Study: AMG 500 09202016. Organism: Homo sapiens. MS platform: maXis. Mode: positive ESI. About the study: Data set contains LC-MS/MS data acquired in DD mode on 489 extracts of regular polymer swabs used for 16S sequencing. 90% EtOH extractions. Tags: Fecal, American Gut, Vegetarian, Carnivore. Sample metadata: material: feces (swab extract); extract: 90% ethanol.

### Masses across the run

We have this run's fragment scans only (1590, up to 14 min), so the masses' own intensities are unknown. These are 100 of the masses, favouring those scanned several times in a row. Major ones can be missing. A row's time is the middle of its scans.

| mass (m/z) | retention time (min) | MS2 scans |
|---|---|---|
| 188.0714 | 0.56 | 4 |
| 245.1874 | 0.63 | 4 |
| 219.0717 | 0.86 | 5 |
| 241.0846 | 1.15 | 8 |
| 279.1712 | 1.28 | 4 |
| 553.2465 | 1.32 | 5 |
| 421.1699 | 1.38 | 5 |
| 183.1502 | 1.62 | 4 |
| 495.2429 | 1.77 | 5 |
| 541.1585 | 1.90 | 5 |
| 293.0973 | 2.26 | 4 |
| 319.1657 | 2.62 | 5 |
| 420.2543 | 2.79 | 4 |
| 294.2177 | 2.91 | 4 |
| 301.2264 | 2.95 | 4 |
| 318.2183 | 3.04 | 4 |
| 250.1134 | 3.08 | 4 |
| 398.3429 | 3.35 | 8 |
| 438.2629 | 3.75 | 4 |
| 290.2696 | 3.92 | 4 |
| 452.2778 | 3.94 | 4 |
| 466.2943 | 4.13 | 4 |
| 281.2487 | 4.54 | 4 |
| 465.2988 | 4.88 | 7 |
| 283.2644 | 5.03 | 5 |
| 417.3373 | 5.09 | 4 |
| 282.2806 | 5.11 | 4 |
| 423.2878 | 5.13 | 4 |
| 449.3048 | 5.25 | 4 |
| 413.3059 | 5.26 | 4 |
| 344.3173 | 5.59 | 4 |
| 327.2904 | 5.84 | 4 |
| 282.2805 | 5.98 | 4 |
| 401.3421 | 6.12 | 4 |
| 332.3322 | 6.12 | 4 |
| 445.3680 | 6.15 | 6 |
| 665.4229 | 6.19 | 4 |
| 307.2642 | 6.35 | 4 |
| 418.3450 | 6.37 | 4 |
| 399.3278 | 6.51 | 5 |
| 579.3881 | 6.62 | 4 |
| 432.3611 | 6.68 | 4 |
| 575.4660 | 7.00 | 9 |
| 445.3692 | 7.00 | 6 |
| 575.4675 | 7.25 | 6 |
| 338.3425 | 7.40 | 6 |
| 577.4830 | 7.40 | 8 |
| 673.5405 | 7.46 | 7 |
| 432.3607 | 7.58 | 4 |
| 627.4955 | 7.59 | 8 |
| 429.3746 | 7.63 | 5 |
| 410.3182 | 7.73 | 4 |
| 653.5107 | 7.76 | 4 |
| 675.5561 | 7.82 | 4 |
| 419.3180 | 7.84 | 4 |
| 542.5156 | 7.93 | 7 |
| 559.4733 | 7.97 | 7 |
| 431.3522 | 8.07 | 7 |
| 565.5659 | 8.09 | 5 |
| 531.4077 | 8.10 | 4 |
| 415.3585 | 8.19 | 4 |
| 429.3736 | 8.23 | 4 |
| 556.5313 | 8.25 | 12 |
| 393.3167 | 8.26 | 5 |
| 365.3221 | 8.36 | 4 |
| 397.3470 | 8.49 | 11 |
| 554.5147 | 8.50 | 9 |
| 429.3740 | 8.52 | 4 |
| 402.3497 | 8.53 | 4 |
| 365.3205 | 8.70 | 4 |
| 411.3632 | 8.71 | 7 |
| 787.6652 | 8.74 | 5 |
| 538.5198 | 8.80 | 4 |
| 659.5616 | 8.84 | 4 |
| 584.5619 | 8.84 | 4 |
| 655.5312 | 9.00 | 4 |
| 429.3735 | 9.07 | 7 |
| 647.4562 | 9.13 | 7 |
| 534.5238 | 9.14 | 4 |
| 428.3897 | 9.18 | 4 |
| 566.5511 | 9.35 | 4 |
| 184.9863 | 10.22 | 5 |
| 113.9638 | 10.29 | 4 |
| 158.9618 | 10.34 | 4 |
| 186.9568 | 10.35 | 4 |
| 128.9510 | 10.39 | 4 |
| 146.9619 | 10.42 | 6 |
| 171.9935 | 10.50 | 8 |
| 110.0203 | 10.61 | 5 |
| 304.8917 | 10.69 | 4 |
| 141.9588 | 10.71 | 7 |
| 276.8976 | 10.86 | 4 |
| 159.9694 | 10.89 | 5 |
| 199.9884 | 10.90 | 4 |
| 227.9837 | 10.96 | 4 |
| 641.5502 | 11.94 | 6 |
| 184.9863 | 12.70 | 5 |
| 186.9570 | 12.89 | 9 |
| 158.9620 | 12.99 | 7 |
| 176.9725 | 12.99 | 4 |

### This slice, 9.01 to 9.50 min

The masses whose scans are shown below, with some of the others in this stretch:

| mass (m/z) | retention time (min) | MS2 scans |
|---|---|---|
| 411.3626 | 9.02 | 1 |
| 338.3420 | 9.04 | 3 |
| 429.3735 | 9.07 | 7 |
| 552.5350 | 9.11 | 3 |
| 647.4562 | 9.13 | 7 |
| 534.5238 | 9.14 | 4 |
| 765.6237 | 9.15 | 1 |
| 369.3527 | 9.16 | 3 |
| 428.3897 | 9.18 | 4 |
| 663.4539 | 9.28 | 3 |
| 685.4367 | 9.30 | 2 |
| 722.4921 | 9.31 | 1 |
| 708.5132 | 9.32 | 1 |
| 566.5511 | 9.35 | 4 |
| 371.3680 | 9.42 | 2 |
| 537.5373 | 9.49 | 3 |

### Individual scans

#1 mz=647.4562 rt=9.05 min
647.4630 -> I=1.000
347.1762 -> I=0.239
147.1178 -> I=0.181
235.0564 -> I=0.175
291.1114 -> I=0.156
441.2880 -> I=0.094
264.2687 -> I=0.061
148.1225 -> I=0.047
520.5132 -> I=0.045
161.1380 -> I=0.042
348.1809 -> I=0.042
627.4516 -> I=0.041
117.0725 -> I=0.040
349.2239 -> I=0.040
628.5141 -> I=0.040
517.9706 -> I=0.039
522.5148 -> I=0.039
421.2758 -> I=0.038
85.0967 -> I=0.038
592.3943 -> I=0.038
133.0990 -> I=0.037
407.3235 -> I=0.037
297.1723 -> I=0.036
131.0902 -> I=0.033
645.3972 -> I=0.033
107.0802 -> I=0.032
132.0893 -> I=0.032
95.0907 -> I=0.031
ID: Best ion formula, uncertain: C42H64O3P+. This scan alone may not settle the call.

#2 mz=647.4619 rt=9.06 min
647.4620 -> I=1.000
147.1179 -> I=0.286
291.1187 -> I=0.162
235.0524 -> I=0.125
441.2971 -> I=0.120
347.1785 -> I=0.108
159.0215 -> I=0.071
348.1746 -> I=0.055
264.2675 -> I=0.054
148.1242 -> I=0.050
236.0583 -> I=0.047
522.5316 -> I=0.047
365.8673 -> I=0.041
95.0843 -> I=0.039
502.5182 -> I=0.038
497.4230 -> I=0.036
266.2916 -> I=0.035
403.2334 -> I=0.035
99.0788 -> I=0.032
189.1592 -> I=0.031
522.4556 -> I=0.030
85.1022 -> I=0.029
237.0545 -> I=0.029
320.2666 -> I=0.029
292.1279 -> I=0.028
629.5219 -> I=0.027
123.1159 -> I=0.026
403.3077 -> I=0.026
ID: Likely Irgafos 168, CC(C)(C)c1ccc(OP(Oc2ccc(C(C)(C)C)cc2C(C)(C)C)Oc2ccc(C(C)(C)C)cc2C(C)(C)C)c(C(C)(C)C)c1 (C42H63O3P, [M+H]+). Class: Benzene and substituted derivatives.
Structure candidates for C42H63O3P [M+H]+, most likely first:
Irgafos 168, CC(C)(C)c1ccc(OP(Oc2ccc(C(C)(C)C)cc2C(C)(C)C)Oc2ccc(C(C)(C)C)cc2C(C)(C)C)c(C(C)(C)C)c1 0.79
none of these 0.21
Fragment ions:
647.4620 C42H64O3P+ (precursor)
291.1187 C23H15+
235.0524 C12H12O3P+
159.0215 C6H8O3P+
147.1179 C11H15+
85.1022 C6H13+

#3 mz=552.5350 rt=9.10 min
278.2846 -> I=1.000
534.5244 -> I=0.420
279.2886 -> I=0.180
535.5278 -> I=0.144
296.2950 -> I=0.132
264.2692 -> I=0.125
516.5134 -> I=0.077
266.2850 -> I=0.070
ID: C35H70NO3+; most likely C35H69NO3 as [M+H]+. No structure assigned. Class: Sphingolipids.
Fragment ions:
534.5244 C35H68NO2+ (H2O lost)
516.5134 C35H66NO+ (2 H2O lost)
296.2950 C19H38NO+
278.2846 C19H36N+
266.2850 C18H36N+
264.2692 C18H34N+

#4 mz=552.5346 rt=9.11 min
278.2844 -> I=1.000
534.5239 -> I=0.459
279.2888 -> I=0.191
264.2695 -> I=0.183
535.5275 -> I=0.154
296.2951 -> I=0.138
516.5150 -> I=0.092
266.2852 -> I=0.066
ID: C35H70NO3+; most likely C35H69NO3 as [M+H]+. No structure assigned. Class: Sphingolipids.
Fragment ions:
534.5239 C35H68NO2+ (H2O lost)
516.5150 C35H66NO+ (2 H2O lost)
296.2951 C19H38NO+
278.2844 C19H36N+
266.2852 C18H36N+
264.2695 C18H34N+

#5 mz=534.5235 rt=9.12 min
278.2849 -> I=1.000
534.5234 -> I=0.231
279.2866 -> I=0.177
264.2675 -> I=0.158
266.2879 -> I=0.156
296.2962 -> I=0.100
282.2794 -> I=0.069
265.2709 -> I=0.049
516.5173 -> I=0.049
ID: Elutes with scan 3, and together they fit one molecule, C35H69NO3, as [M+H]+ there and [M+H-H2O]+ here. So this ion is probably C35H68NO2+.
Fragment ions:
534.5234 C35H68NO2+ (precursor)
516.5173 C35H66NO+ (H2O lost)
296.2962 C19H38NO+
282.2794 C18H36NO+
278.2849 C19H36N+

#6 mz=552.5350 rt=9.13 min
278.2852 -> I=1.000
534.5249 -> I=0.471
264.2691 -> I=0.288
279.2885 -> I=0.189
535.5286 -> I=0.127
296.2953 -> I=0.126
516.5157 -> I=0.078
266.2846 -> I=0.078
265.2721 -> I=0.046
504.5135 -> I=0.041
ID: C35H70NO3+; most likely C35H69NO3 as [M+H]+. No structure assigned. Class: Sphingolipids.
Fragment ions:
534.5249 C35H68NO2+ (H2O lost)
516.5157 C35H66NO+ (2 H2O lost)
504.5135 C34H66NO+ (CH4O2 lost)
296.2953 C19H38NO+
278.2852 C19H36N+
266.2846 C18H36N+
264.2691 C18H34N+

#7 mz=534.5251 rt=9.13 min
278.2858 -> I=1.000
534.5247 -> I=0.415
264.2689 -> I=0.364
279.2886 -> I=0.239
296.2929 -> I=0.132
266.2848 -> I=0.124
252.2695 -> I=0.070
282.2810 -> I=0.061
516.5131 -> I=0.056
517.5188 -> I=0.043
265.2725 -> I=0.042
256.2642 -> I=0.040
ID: Comes out with scan 3, and together they fit one molecule, C35H69NO3, as [M+H]+ there and [M+H-H2O]+ here. So this ion is probably C35H68NO2+.
Fragment ions:
534.5247 C35H68NO2+ (precursor)
516.5131 C35H66NO+ (H2O lost)
282.2810 C18H36NO+
278.2858 C19H36N+
266.2848 C18H36N+
264.2689 C18H34N+
256.2642 C16H34NO+
252.2695 C17H34N+

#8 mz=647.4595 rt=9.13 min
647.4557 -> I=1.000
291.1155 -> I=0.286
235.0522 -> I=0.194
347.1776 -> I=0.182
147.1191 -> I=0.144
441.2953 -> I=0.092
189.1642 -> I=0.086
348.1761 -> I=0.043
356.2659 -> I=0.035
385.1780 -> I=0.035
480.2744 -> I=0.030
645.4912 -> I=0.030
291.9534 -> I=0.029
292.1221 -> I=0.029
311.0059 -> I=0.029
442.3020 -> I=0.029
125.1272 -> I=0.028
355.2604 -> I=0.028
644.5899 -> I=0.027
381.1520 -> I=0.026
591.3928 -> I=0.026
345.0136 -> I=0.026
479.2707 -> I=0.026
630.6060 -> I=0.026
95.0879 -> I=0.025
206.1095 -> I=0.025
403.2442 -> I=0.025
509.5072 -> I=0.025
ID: Formula: undetermined. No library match.

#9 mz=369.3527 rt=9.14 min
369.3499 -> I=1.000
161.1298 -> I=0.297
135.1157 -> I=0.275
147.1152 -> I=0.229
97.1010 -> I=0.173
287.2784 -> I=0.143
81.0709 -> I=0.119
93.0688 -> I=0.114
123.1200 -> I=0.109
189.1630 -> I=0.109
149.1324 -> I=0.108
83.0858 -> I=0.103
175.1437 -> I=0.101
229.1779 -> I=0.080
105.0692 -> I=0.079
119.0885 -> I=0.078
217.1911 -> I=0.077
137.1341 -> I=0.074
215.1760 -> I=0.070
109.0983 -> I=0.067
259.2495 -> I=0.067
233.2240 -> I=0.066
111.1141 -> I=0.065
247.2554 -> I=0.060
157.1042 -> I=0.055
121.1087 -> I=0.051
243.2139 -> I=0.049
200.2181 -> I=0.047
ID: By mass alone: 149.1324 C11H17+, 97.1010 C7H13+, 83.0858 C6H11+, 81.0709 C6H9+. Formula: undetermined. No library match.

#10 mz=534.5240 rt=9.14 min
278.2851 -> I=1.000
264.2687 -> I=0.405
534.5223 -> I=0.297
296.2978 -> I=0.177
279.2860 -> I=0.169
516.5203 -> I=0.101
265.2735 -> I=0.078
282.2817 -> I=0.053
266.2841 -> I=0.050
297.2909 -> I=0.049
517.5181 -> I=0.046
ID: Elutes with scan 3, and together they fit one molecule, C35H69NO3, as [M+H]+ there and [M+H-H2O]+ here. That would make the ion C35H68NO2+.
Fragment ions:
534.5223 C35H68NO2+ (precursor)
282.2817 C18H36NO+
278.2851 C19H36N+
266.2841 C18H36N+
264.2687 C18H34N+

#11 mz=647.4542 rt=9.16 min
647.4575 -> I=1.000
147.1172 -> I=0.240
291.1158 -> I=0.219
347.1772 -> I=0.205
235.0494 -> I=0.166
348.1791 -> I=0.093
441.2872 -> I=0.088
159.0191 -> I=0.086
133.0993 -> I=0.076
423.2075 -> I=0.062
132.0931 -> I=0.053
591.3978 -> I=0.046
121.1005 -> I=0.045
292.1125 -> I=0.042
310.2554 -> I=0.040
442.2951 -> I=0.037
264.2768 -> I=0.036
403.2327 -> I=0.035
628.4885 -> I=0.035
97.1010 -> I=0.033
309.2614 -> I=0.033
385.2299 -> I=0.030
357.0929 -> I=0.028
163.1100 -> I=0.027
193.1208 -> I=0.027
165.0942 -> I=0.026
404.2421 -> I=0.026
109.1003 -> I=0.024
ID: By mass alone: 147.1172 C11H15+, 97.1010 C7H13+. Formula: undetermined. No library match.

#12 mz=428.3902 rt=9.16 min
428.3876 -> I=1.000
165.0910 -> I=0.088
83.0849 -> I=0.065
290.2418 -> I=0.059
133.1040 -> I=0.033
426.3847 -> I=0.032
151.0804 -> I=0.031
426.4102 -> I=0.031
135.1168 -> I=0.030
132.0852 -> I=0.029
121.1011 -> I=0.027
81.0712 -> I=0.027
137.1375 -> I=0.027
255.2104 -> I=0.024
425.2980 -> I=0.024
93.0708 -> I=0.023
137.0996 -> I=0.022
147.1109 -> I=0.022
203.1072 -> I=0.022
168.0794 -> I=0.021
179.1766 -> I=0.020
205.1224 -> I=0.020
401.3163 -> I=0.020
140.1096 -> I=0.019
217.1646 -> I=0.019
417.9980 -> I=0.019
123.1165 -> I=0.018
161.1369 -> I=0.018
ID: Best ion formula, uncertain: C29H50NO+. Another ion of the same compound would help confirm this.

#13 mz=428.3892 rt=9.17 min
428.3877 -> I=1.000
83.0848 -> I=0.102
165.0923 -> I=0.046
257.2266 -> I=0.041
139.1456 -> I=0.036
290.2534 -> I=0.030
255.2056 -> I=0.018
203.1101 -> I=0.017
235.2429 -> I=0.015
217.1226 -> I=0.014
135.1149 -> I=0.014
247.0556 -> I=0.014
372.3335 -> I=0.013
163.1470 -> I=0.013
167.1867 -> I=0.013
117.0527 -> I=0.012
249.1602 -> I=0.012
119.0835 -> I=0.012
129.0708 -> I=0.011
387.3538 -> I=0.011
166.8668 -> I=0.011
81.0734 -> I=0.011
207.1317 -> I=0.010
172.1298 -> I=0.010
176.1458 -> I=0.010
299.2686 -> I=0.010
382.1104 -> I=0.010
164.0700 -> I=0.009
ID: Best ion formula, uncertain: C29H50NO+.

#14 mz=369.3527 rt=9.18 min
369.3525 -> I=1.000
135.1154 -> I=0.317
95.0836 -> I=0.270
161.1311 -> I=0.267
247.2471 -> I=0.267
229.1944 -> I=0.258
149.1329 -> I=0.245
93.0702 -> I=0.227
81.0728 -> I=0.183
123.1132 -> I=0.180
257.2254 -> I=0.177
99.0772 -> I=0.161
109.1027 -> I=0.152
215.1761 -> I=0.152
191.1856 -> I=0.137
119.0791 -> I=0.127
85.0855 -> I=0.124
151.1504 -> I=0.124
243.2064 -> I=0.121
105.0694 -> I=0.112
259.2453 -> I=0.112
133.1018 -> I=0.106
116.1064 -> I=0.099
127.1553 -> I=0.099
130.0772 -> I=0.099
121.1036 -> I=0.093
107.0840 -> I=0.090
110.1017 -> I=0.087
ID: Composition C27H45+; not identified further.

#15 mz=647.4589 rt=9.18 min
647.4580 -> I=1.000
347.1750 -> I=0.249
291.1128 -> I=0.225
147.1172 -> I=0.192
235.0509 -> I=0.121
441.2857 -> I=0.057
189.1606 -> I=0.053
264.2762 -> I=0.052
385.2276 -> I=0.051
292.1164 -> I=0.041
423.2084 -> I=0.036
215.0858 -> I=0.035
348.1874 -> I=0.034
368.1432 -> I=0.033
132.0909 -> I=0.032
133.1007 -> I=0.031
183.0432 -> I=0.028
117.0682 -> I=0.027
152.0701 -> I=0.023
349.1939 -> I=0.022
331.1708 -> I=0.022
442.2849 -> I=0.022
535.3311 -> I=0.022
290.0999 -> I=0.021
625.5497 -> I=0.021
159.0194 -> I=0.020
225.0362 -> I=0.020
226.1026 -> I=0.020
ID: Composition C42H64O3P+; not identified further. This scan alone may not settle the call.

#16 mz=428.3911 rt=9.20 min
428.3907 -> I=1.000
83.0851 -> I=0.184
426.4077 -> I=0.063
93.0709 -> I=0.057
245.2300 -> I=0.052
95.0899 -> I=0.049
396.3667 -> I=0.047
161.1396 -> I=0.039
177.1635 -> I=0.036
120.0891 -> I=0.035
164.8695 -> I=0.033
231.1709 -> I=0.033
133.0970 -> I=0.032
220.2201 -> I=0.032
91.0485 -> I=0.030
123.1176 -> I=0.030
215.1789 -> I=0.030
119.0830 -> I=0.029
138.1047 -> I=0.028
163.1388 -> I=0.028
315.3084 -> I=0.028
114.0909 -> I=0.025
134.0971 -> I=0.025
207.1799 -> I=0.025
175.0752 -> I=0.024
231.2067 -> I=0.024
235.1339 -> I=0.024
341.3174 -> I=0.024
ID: Mass differences fit CH4O to 396.3667. By mass alone: 161.1396 C6H17N4O+, 134.0971 C9H12N+, 133.0970 C5H13N2O2+, 123.1176 C9H15+, 93.0709 C7H9+, 83.0851 C6H11+. Formula: undetermined. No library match.

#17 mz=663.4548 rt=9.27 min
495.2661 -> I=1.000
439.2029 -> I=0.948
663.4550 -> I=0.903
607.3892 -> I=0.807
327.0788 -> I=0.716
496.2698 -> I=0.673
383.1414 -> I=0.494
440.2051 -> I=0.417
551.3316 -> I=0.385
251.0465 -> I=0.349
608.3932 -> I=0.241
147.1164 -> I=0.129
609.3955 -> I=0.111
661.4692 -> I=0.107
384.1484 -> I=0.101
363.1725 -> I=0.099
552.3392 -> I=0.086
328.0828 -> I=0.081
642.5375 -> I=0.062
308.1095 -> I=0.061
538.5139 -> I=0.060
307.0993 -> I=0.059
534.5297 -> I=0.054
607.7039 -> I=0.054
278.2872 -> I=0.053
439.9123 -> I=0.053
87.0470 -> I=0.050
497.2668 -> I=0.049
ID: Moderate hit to Tris(2,4-di-tert-butylphenyl)phosphate, CC(C)(C)c1ccc(OP(=O)(Oc2ccc(C(C)(C)C)cc2C(C)(C)C)Oc2ccc(C(C)(C)C)cc2C(C)(C)C)c(C(C)(C)C)c1; C42H63O4P as [M+H]+. The formula is firmer than the structure. Belongs to Organic phosphoric acids and derivatives.
Fragment ions:
663.4550 C42H64O4P+ (precursor)
607.3892 C38H56O4P+ (C4H8 lost)
551.3316 C34H48O4P+
495.2661 C30H40O4P+
439.2029 C26H32O4P+
384.1484 C22H25O4P+•
383.1414 C22H24O4P+
327.0788 C18H16O4P+

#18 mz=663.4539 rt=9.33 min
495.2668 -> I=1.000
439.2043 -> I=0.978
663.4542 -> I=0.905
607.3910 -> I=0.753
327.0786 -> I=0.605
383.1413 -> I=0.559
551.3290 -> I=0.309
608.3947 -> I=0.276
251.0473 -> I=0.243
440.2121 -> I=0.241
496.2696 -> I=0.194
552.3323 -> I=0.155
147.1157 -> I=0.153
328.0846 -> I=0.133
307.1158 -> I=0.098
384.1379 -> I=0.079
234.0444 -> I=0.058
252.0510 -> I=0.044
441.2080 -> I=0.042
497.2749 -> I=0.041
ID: [M+H]+ of C42H63O4P. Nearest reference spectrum Tris(2,4-di-tert-butylphenyl)phosphate, CC(C)(C)c1ccc(OP(=O)(Oc2ccc(C(C)(C)C)cc2C(C)(C)C)Oc2ccc(C(C)(C)C)cc2C(C)(C)C)c(C(C)(C)C)c1; the fit is partial, so an isomer is as likely. (Organic phosphoric acids and derivatives).
Fragment ions:
663.4542 C42H64O4P+ (precursor)
607.3910 C38H56O4P+ (C4H8 lost)
551.3290 C34H48O4P+
495.2668 C30H40O4P+
440.2121 C26H33O4P+•
439.2043 C26H32O4P+
383.1413 C22H24O4P+
327.0786 C18H16O4P+

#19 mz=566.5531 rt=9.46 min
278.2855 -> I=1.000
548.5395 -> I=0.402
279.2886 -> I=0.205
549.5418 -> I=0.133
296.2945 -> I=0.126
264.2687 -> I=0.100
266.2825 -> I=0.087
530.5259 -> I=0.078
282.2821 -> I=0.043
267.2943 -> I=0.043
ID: C36H72NO3+; most likely C36H71NO3 as [M+H]+. No structure assigned. Class: Sphingolipids.
Fragment ions:
548.5395 C36H70NO2+ (H2O lost)
296.2945 C19H38NO+
278.2855 C19H36N+
264.2687 C18H34N+

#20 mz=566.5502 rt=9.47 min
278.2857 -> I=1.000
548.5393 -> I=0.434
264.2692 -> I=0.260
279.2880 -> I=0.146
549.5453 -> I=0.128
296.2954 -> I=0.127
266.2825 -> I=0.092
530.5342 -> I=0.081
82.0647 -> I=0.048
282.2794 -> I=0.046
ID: C36H72NO3+; most likely C36H71NO3 as [M+H]+. No structure assigned. Class: Sphingolipids.
Fragment ions:
548.5393 C36H70NO2+ (H2O lost)
530.5342 C36H68NO+ (2 H2O lost)
296.2954 C19H38NO+
282.2794 C18H36NO+
278.2857 C19H36N+
264.2692 C18H34N+
82.0647 C5H8N+

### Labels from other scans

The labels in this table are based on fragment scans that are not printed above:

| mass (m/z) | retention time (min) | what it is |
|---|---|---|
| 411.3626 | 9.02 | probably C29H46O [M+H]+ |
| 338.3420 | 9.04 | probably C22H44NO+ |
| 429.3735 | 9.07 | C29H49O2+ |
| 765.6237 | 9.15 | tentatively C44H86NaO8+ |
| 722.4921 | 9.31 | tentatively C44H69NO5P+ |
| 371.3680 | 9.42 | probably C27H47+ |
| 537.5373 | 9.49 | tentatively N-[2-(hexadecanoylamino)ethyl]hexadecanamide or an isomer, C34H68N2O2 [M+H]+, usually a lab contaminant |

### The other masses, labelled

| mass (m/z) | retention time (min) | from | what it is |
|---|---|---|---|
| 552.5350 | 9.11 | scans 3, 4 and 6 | probably C35H69NO3 [M+H]+ |
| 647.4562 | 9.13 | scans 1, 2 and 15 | likely Irgafos 168, C42H63O3P [M+H]+, usually a lab contaminant |
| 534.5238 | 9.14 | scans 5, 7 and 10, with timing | probably [M+H-H2O]+ of the molecule that gives 552.5350 (C35H69NO3) |
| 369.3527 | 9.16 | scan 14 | probably C27H45+ |
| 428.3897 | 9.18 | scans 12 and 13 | tentatively C29H50NO+ |
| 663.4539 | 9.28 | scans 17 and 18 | tentatively Tris(2,4-di-tert-butylphenyl)phosphate or an isomer, C42H63O4P [M+H]+, usually a lab contaminant |
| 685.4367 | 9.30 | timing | probably [M+Na]+ of the molecule that gives 663.4539 (tentatively Tris(2,4-di-tert-butylphenyl)phosphate or an isomer), usually a lab contaminant |
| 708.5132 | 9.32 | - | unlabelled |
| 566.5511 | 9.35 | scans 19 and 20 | probably C36H71NO3 [M+H]+ |

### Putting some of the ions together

- At 9.11 min, 2 masses probably come from one molecule, C35H69NO3: 552.5350 [M+H]+ and 534.5238 [M+H-H2O]+.
- At 9.28 min, 2 masses probably come from one molecule, tentatively Tris(2,4-di-tert-butylphenyl)phosphate or an isomer (C42H63O4P), usually a lab contaminant: 663.4539 [M+H]+ and 685.4367 [M+Na]+.